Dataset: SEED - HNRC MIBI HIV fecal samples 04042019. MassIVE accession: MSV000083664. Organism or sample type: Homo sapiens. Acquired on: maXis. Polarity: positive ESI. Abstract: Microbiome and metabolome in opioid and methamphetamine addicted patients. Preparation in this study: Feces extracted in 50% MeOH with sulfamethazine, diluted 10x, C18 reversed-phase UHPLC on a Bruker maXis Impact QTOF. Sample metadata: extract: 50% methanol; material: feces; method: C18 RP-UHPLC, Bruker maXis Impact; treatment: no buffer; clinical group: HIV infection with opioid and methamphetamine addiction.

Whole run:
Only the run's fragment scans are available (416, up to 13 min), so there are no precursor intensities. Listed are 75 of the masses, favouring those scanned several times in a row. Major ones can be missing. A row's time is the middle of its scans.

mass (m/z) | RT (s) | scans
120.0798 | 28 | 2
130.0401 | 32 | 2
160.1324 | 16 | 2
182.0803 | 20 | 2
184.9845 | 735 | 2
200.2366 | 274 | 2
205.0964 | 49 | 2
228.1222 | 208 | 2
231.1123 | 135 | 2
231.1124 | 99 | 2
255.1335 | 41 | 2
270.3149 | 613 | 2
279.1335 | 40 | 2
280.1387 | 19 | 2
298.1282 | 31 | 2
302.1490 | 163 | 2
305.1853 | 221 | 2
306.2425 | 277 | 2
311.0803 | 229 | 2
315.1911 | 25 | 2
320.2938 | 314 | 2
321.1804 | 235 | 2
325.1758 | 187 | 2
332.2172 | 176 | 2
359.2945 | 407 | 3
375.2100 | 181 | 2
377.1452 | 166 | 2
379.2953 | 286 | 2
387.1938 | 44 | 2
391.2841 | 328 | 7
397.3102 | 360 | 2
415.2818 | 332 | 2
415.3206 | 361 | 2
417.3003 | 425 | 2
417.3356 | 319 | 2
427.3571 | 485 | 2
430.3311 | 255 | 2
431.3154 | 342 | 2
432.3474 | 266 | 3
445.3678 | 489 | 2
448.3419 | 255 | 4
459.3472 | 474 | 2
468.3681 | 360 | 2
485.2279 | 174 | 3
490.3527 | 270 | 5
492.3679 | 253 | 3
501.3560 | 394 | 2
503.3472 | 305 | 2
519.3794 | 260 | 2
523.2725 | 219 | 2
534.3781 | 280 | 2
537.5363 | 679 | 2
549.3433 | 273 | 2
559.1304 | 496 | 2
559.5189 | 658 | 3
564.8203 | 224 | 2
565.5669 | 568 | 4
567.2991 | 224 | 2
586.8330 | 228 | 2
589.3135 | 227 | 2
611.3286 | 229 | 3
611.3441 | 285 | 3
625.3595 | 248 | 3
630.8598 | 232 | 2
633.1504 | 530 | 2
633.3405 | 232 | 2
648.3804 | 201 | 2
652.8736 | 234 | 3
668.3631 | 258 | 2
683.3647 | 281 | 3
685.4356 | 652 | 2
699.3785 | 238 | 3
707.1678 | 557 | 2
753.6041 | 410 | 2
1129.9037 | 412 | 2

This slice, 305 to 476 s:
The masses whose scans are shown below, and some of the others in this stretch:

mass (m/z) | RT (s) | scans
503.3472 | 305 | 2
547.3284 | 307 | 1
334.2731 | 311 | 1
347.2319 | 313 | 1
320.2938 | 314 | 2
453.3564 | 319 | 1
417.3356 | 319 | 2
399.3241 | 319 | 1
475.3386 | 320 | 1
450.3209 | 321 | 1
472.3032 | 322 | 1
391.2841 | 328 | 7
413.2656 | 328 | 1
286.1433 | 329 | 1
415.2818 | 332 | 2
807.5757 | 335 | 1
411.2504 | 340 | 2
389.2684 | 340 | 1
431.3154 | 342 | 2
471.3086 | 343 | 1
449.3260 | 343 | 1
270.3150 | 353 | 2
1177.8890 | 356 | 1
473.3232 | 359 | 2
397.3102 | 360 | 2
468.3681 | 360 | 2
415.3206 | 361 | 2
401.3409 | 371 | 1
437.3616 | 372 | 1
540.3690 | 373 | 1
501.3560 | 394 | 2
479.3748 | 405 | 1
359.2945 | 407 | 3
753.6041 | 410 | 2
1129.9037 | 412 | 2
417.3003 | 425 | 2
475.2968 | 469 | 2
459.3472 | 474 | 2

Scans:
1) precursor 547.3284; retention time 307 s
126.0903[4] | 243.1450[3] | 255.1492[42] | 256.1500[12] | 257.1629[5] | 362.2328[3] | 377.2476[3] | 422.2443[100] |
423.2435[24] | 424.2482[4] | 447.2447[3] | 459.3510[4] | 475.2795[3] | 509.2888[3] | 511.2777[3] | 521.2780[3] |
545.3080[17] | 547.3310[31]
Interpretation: Ion C32H43N4O4+, likely [M+H]+ of C32H42N4O4; structure open. Class: Tetrapyrroles and derivatives.
Peak formulas, by exact mass: 257.1629 C16H21N2O+; 422.2443 C30H32NO+

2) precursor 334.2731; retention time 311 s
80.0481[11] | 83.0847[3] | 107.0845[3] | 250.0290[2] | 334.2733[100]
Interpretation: Ion formula C21H36NO2+; adduct and structure open.
Peak formulas, by exact mass: 80.0481 C5H6N+; 83.0847 C6H11+; 107.0845 C8H11+; 334.2733 precursor
Candidates, with the chance of each: 2-(pyridin-1-ium-1-ylmethyl)pentadecanoic acid, CCCCCCCCCCCCCC(C[n+]1ccccc1)C(=O)O as [M]+: 0.07; 16-pyridin-1-ium-1-ylhexadecanoic acid, O=C(O)CCCCCCCCCCCCCCC[n+]1ccccc1 as [M]+: 0.06; 2-pyridin-1-ium-1-ylhexadecanoic acid, CCCCCCCCCCCCCCC(C(=O)[O-])[n+]1ccccc1 as [M+H]+: 0.04; 1-[6-(5-hexyloxolan-2-yl)oxyhexyl]pyridin-1-ium, CCCCCCC1CCC(OCCCCCC[n+]2ccccc2)O1 as [M]+: 0.03; other: 0.80

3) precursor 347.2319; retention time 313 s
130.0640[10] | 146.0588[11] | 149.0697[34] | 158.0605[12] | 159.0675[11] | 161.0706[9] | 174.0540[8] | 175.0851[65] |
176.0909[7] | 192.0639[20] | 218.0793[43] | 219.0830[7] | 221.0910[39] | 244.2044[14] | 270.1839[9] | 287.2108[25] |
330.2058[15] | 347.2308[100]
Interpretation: Ion C20H31N2O3+, likely [M+H]+ of C20H30N2O3; structure open.
Peak formulas, by exact mass: 130.0640 C9H8N+; 146.0588 C9H8NO+; 149.0697 C8H9N2O+; 159.0675 C10H9NO+•; 161.0706 C9H9N2O+; 174.0540 C10H8NO2+; 175.0851 C10H11N2O+; 192.0639 C10H10NO3+; 218.0793 C12H12NO3+; 221.0910 C11H13N2O3+; 244.2044 C17H26N+; 270.1839 C18H24NO+ (C2H7NO2 lost); 287.2108 C18H27N2O+ (C2H4O2 lost); 330.2058 C20H28NO3+ (NH3 lost); 347.2308 precursor

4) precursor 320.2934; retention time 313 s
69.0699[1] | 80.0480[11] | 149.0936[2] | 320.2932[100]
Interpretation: Ion C21H38NO+, likely [M+H]+ of C21H37NO; structure open.
Peak formulas, by exact mass: 69.0699 C5H9+; 80.0480 C5H6N+; 320.2932 precursor

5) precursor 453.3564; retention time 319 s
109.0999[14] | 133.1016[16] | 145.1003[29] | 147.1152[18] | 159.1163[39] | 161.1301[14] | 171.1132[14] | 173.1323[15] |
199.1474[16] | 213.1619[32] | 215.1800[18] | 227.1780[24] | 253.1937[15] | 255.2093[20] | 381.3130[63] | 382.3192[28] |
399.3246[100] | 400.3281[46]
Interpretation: 5beta-cholestane-3alpha,7alpha,12alpha,24,26-pentol, CC(CO)C(O)CCC(C)C1CCC2C3C(O)CC4CC(O)CCC4(C)C3CC(O)C12C or a close isomer (C27H48O5, [M+H]+).
Peak formulas, by exact mass: 109.0999 C8H13+; 145.1003 C11H13+; 147.1152 C11H15+; 159.1163 C12H15+; 173.1323 C13H17+; 199.1474 C15H19+; 213.1619 C16H21+; 227.1780 C17H23+; 381.3130 C27H41O+; 399.3246 C27H43O2+ (3 H2O lost)

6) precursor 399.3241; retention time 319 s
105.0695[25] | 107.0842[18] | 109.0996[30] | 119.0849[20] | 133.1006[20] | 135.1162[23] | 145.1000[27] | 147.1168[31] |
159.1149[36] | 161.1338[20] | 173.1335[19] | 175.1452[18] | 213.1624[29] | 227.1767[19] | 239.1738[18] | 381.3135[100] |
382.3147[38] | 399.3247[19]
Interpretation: Ion formula C27H43O2+; adduct and structure open.
Peak formulas, by exact mass: 105.0695 C8H9+; 107.0842 C8H11+; 109.0996 C8H13+; 119.0849 C9H11+; 133.1006 C10H13+; 135.1162 C10H15+; 145.1000 C11H13+; 147.1168 C11H15+; 159.1149 C12H15+; 213.1624 C16H21+; 227.1767 C17H23+; 381.3135 C27H41O+ (H2O lost); 399.3247 precursor
Candidates for C27H46O4 [M+H-2H2O]+, with the chance of each: 3alpha,7alpha,12alpha-trihydroxy-5beta-cholestan-26-al, CC(C=O)CCCC(C)C1CCC2C3C(O)CC4CC(O)CCC4(C)C3CC(O)C12C: 0.25; other: 0.75

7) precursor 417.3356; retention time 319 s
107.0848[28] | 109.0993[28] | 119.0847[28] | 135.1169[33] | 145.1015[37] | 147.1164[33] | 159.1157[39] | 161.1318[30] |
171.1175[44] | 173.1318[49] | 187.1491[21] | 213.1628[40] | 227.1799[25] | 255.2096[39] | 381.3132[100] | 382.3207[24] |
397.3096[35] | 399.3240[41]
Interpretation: Comes out with scan 5, and together they fit one molecule, C27H48O5, as [M+H]+ there and [M+H-2H2O]+ here. That would make the ion C27H45O3+.
Peak formulas, by exact mass: 107.0848 C8H11+; 119.0847 C9H11+; 135.1169 C10H15+; 147.1164 C11H15+; 159.1157 C12H15+; 161.1318 C12H17+; 173.1318 C13H17+; 213.1628 C16H21+; 255.2096 C19H27+; 381.3132 C27H41O+ (2 H2O lost); 382.3207 C27H42O+•; 399.3240 C27H43O2+ (H2O lost)

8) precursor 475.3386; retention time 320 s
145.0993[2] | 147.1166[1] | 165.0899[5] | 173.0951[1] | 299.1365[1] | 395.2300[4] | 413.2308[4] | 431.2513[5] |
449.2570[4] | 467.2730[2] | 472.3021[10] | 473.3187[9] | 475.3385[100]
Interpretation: Elutes with scan 5, and the two masses fit one molecule, C27H48O5, as [M+H]+ there and [M+Na]+ here. That would make the ion C27H48NaO5+.

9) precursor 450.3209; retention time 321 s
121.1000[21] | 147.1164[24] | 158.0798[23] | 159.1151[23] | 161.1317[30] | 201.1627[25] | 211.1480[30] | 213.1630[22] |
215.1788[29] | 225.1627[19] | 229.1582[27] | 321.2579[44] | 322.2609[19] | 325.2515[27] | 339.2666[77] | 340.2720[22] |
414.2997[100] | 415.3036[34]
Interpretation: Level 2: glycodeoxycholic acid | C26H43NO5 | [M+H]+ | CC(CCC(=O)NCC(=O)O)C1CCC2C3CCC4CC(O)CCC4(C)C3CC(O)C12C.
Peak formulas, by exact mass: 121.1000 C9H13+; 147.1164 C11H15+; 158.0798 C7H12NO3+; 159.1151 C12H15+; 161.1317 C12H17+; 201.1627 C15H21+; 211.1480 C16H19+; 213.1630 C16H21+; 215.1788 C16H23+; 225.1627 C17H21+; 229.1582 C16H21O+; 339.2666 C24H35O+; 414.2997 C26H40NO3+ (2 H2O lost)

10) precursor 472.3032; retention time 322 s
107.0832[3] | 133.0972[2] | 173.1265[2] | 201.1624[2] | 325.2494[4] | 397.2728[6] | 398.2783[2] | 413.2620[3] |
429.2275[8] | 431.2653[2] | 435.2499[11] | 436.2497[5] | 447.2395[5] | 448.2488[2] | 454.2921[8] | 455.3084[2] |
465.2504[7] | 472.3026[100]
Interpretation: Elutes with scan 9, and the two masses fit one molecule, C26H43NO5, as [M+H]+ there and [M+Na]+ here. So this ion is probably C26H43NNaO5+.

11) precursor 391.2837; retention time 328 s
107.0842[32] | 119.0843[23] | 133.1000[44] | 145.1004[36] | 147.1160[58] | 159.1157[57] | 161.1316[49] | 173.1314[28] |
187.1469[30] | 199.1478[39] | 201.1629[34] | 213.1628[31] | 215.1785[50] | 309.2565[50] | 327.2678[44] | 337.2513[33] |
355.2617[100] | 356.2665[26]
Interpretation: Ion C24H39O4+, likely [M+H]+ of C24H38O4; structure open. Class: Steroids and steroid derivatives.
Peak formulas, by exact mass: 107.0842 C8H11+; 119.0843 C9H11+; 133.1000 C10H13+; 145.1004 C11H13+; 147.1160 C11H15+; 159.1157 C12H15+; 161.1316 C12H17+; 173.1314 C13H17+; 187.1469 C14H19+; 199.1478 C15H19+; 201.1629 C15H21+; 213.1628 C16H21+; 215.1785 C16H23+; 309.2565 C23H33+; 327.2678 C23H35O+ (CH2O2 + H2O lost); 337.2513 C24H33O+ (3 H2O lost); 355.2617 C24H35O2+ (2 H2O lost)
Candidates, with the chance of each: CC(CCC(=O)O)C1CCC2C3CC(=O)C4CC(O)CCC4(C)C3CCC12C as [M+H]+: 0.16; 3beta,7beta-Dihydroxychol-5-en-24-oic Acid, CC(CCC(=O)O)C1CCC2C3C(O)C=C4CC(O)CCC4(C)C3CCC12C as [M+H]+: 0.06; Muricholic acid, CC(CCC(=O)O)C1CCC2C3C(O)C(O)C4CC(O)CCC4(C)C3CCC12C as [M+H-H2O]+: 0.04; 12alpha-hydroxy-3-oxo-5beta-cholan-24-oate, CC(CCC(=O)O)C1CCC2C3CCC4CC(=O)CCC4(C)C3CC(O)C12C as [M+H]+: 0.04; other: 0.70

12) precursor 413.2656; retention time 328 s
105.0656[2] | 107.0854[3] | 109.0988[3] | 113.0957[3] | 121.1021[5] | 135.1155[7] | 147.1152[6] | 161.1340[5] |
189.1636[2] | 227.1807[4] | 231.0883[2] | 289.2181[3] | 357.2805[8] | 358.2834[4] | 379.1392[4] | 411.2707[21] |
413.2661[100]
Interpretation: Comes out with scan 11, and the two masses fit one molecule, C24H38O4, as [M+H]+ there and [M+Na]+ here. The ion is then C24H38NaO4+.

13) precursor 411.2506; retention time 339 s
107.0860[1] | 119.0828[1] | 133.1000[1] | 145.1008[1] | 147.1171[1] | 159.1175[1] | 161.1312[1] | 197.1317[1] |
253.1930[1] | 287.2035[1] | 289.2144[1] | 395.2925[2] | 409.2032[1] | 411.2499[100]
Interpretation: Ion C24H36NaO4+, likely [M+Na]+ of C24H36O4; structure open. Class: Steroids and steroid derivatives. A better scan would help confirm this.
Peak formulas, by exact mass: 133.1000 C10H13+; 145.1008 C11H13+; 161.1312 C12H17+; 197.1317 C15H17+; 253.1930 C19H25+; 289.2144 C19H29O2+; 411.2499 precursor
Candidates for C24H36O4 [M+Na]+, with the chance of each: 3,12-Diketocholanic acid, CC(CCC(=O)O)C1CCC2C3CCC4CC(=O)CCC4(C)C3CC(=O)C12C: 0.32; 7alpha-hydroxy-3-oxochol-4-en-24-oate, CC(CCC(=O)O)C1CCC2C3C(O)CC4=CC(=O)CCC4(C)C3CCC12C: 0.13; 3,6-Diketocholanic acid, CC(CCC(=O)O)C1CCC2C3CC(=O)C4CC(=O)CCC4(C)C3CCC12C: 0.07; CC(CCC(=O)O)C1CC(=O)C2=C3CCC4CC(O)CCC4(C)C3CCC21C: 0.04; other: 0.44

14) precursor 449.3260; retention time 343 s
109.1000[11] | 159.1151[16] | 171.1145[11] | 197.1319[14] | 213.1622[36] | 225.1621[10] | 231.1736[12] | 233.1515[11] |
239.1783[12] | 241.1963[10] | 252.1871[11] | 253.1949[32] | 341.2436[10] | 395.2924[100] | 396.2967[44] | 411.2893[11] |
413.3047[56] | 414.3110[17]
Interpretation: Ion formula C27H45O5+; adduct and structure open.
Peak formulas, by exact mass: 109.1000 C8H13+; 159.1151 C12H15+; 171.1145 C13H15+; 197.1319 C15H17+; 213.1622 C16H21+; 225.1621 C17H21+; 231.1736 C16H23O+; 233.1515 C15H21O2+; 239.1783 C18H23+; 395.2924 C27H39O2+ (3 H2O lost); 413.3047 C27H41O3+ (2 H2O lost)
Candidates, with the chance of each: CC(CCCC(C)C1C(O)CC2C3C(O)CC4CC(O)CCC4(C)C3CC(O)C21C)C(=O)O as [M+H-H2O]+: 0.18; C=CCC1C(O)C2C(CC(O)C3(C)C(C(C)CCC(=O)O)CCC23)C2(C)CCC(O)CC12 as [M+H]+: 0.04; other: 0.78

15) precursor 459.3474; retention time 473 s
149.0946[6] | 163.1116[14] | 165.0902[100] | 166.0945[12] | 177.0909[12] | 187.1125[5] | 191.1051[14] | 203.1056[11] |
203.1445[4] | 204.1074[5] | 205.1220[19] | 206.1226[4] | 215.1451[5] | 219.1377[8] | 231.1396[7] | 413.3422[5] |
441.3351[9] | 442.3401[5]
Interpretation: Ion C29H47O4+, likely [M+H]+ of C29H46O4; structure open. Class: Prenol lipids.
Peak formulas, by exact mass: 149.0946 C10H13O+; 163.1116 C11H15O+; 165.0902 C10H13O2+; 177.0909 C11H13O2+; 191.1051 C12H15O2+; 203.1056 C13H15O2+; 205.1220 C13H17O2+; 219.1377 C14H19O2+; 441.3351 C29H45O3+ (H2O lost)
Candidates for C29H46O4 [M+H]+, with the chance of each: CC(=CCCC(C)CCCC(C)CCCC1(C)CCc2c(C)c(O)c(C)c(C)c2O1)C(=O)O (in silico): 0.14; Cc1c(C)c2c(c(C=O)c1O)CCC(C)(C(=O)CCC(C)CCCC(C)CCCC(C)C)O2: 0.10; other: 0.76

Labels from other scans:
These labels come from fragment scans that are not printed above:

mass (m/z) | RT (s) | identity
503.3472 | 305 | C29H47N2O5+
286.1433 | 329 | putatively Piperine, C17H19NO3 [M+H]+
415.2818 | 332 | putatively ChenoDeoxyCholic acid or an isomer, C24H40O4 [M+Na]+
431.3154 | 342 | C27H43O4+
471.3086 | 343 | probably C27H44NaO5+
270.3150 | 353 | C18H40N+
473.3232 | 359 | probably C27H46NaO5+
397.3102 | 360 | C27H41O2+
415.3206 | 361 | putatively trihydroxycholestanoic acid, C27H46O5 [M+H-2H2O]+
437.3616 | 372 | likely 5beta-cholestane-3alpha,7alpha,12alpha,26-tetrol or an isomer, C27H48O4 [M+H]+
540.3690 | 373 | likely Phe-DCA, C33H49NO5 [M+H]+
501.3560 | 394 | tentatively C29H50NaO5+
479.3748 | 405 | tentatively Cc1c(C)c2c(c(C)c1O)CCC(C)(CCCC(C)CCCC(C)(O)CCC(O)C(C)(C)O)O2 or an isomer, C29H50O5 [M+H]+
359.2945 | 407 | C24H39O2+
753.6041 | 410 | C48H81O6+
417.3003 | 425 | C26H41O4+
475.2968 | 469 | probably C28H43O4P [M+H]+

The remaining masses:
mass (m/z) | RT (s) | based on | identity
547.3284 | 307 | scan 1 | probably C32H42N4O4 [M+H]+
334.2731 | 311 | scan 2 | C21H36NO2+
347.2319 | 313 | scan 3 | probably C20H30N2O3 [M+H]+
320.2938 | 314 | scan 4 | probably C21H37NO [M+H]+
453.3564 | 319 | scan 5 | 5beta-cholestane-3alpha,7alpha,12alpha,24,26-pentol or an isomer, C27H48O5 [M+H]+
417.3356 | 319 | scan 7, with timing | probably [M+H-2H2O]+ of the molecule that gives 453.3564 (C27H48O5)
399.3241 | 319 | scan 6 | C27H43O2+
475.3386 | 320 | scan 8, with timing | probably [M+Na]+ of the molecule that gives 453.3564 (C27H48O5)
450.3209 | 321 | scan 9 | putatively glycodeoxycholic acid, C26H43NO5 [M+H]+
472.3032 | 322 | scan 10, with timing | probably [M+Na]+ of the molecule that gives 450.3209 (putatively glycodeoxycholic acid)
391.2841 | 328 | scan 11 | probably C24H38O4 [M+H]+
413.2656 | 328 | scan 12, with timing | probably [M+Na]+ of the molecule that gives 391.2841 (C24H38O4)
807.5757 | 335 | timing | probably [2M+Na]+ of the molecule that gives 415.2818 (putatively ChenoDeoxyCholic acid or an isomer)
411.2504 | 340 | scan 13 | probably C24H36O4 [M+Na]+
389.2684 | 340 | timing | probably [M+H]+ of the molecule that gives 411.2504 (C24H36O4)
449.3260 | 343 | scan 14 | C27H45O5+
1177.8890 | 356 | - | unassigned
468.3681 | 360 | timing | probably [M+NH4]+ of the molecule that gives 415.3206 (putatively trihydroxycholestanoic acid)
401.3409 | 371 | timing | probably [M+H-2H2O]+ of the molecule that gives 437.3616 (C27H48O4)
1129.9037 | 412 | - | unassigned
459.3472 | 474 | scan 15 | probably C29H46O4 [M+H]+

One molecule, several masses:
- At 319 s, 3 masses probably come from one molecule, 5beta-cholestane-3alpha,7alpha,12alpha,24,26-pentol or an isomer (C27H48O5): 453.3564 [M+H]+, 475.3386 [M+Na]+ and 417.3356 [M+H-2H2O]+.
- At 321 s, 2 masses probably come from one molecule, putatively glycodeoxycholic acid (C26H43NO5): 450.3209 [M+H]+ and 472.3032 [M+Na]+.
- At 328 s, 2 masses probably come from one molecule, C24H38O4: 391.2841 [M+H]+ and 413.2656 [M+Na]+.
- At 332 s, 2 masses probably come from one molecule, putatively ChenoDeoxyCholic acid or an isomer (C24H40O4): 415.2818 [M+Na]+ and 807.5757 [2M+Na]+.
- At 340 s, 2 masses probably come from one molecule, C24H36O4: 411.2504 [M+Na]+ and 389.2684 [M+H]+.
- At 361 s, 2 masses probably come from one molecule, putatively trihydroxycholestanoic acid (C27H46O5): 415.3206 [M+H-2H2O]+ and 468.3681 [M+NH4]+.
- At 372 s, 2 masses probably come from one molecule, likely 5beta-cholestane-3alpha,7alpha,12alpha,26-tetrol or an isomer (C27H48O4): 437.3616 [M+H]+ and 401.3409 [M+H-2H2O]+.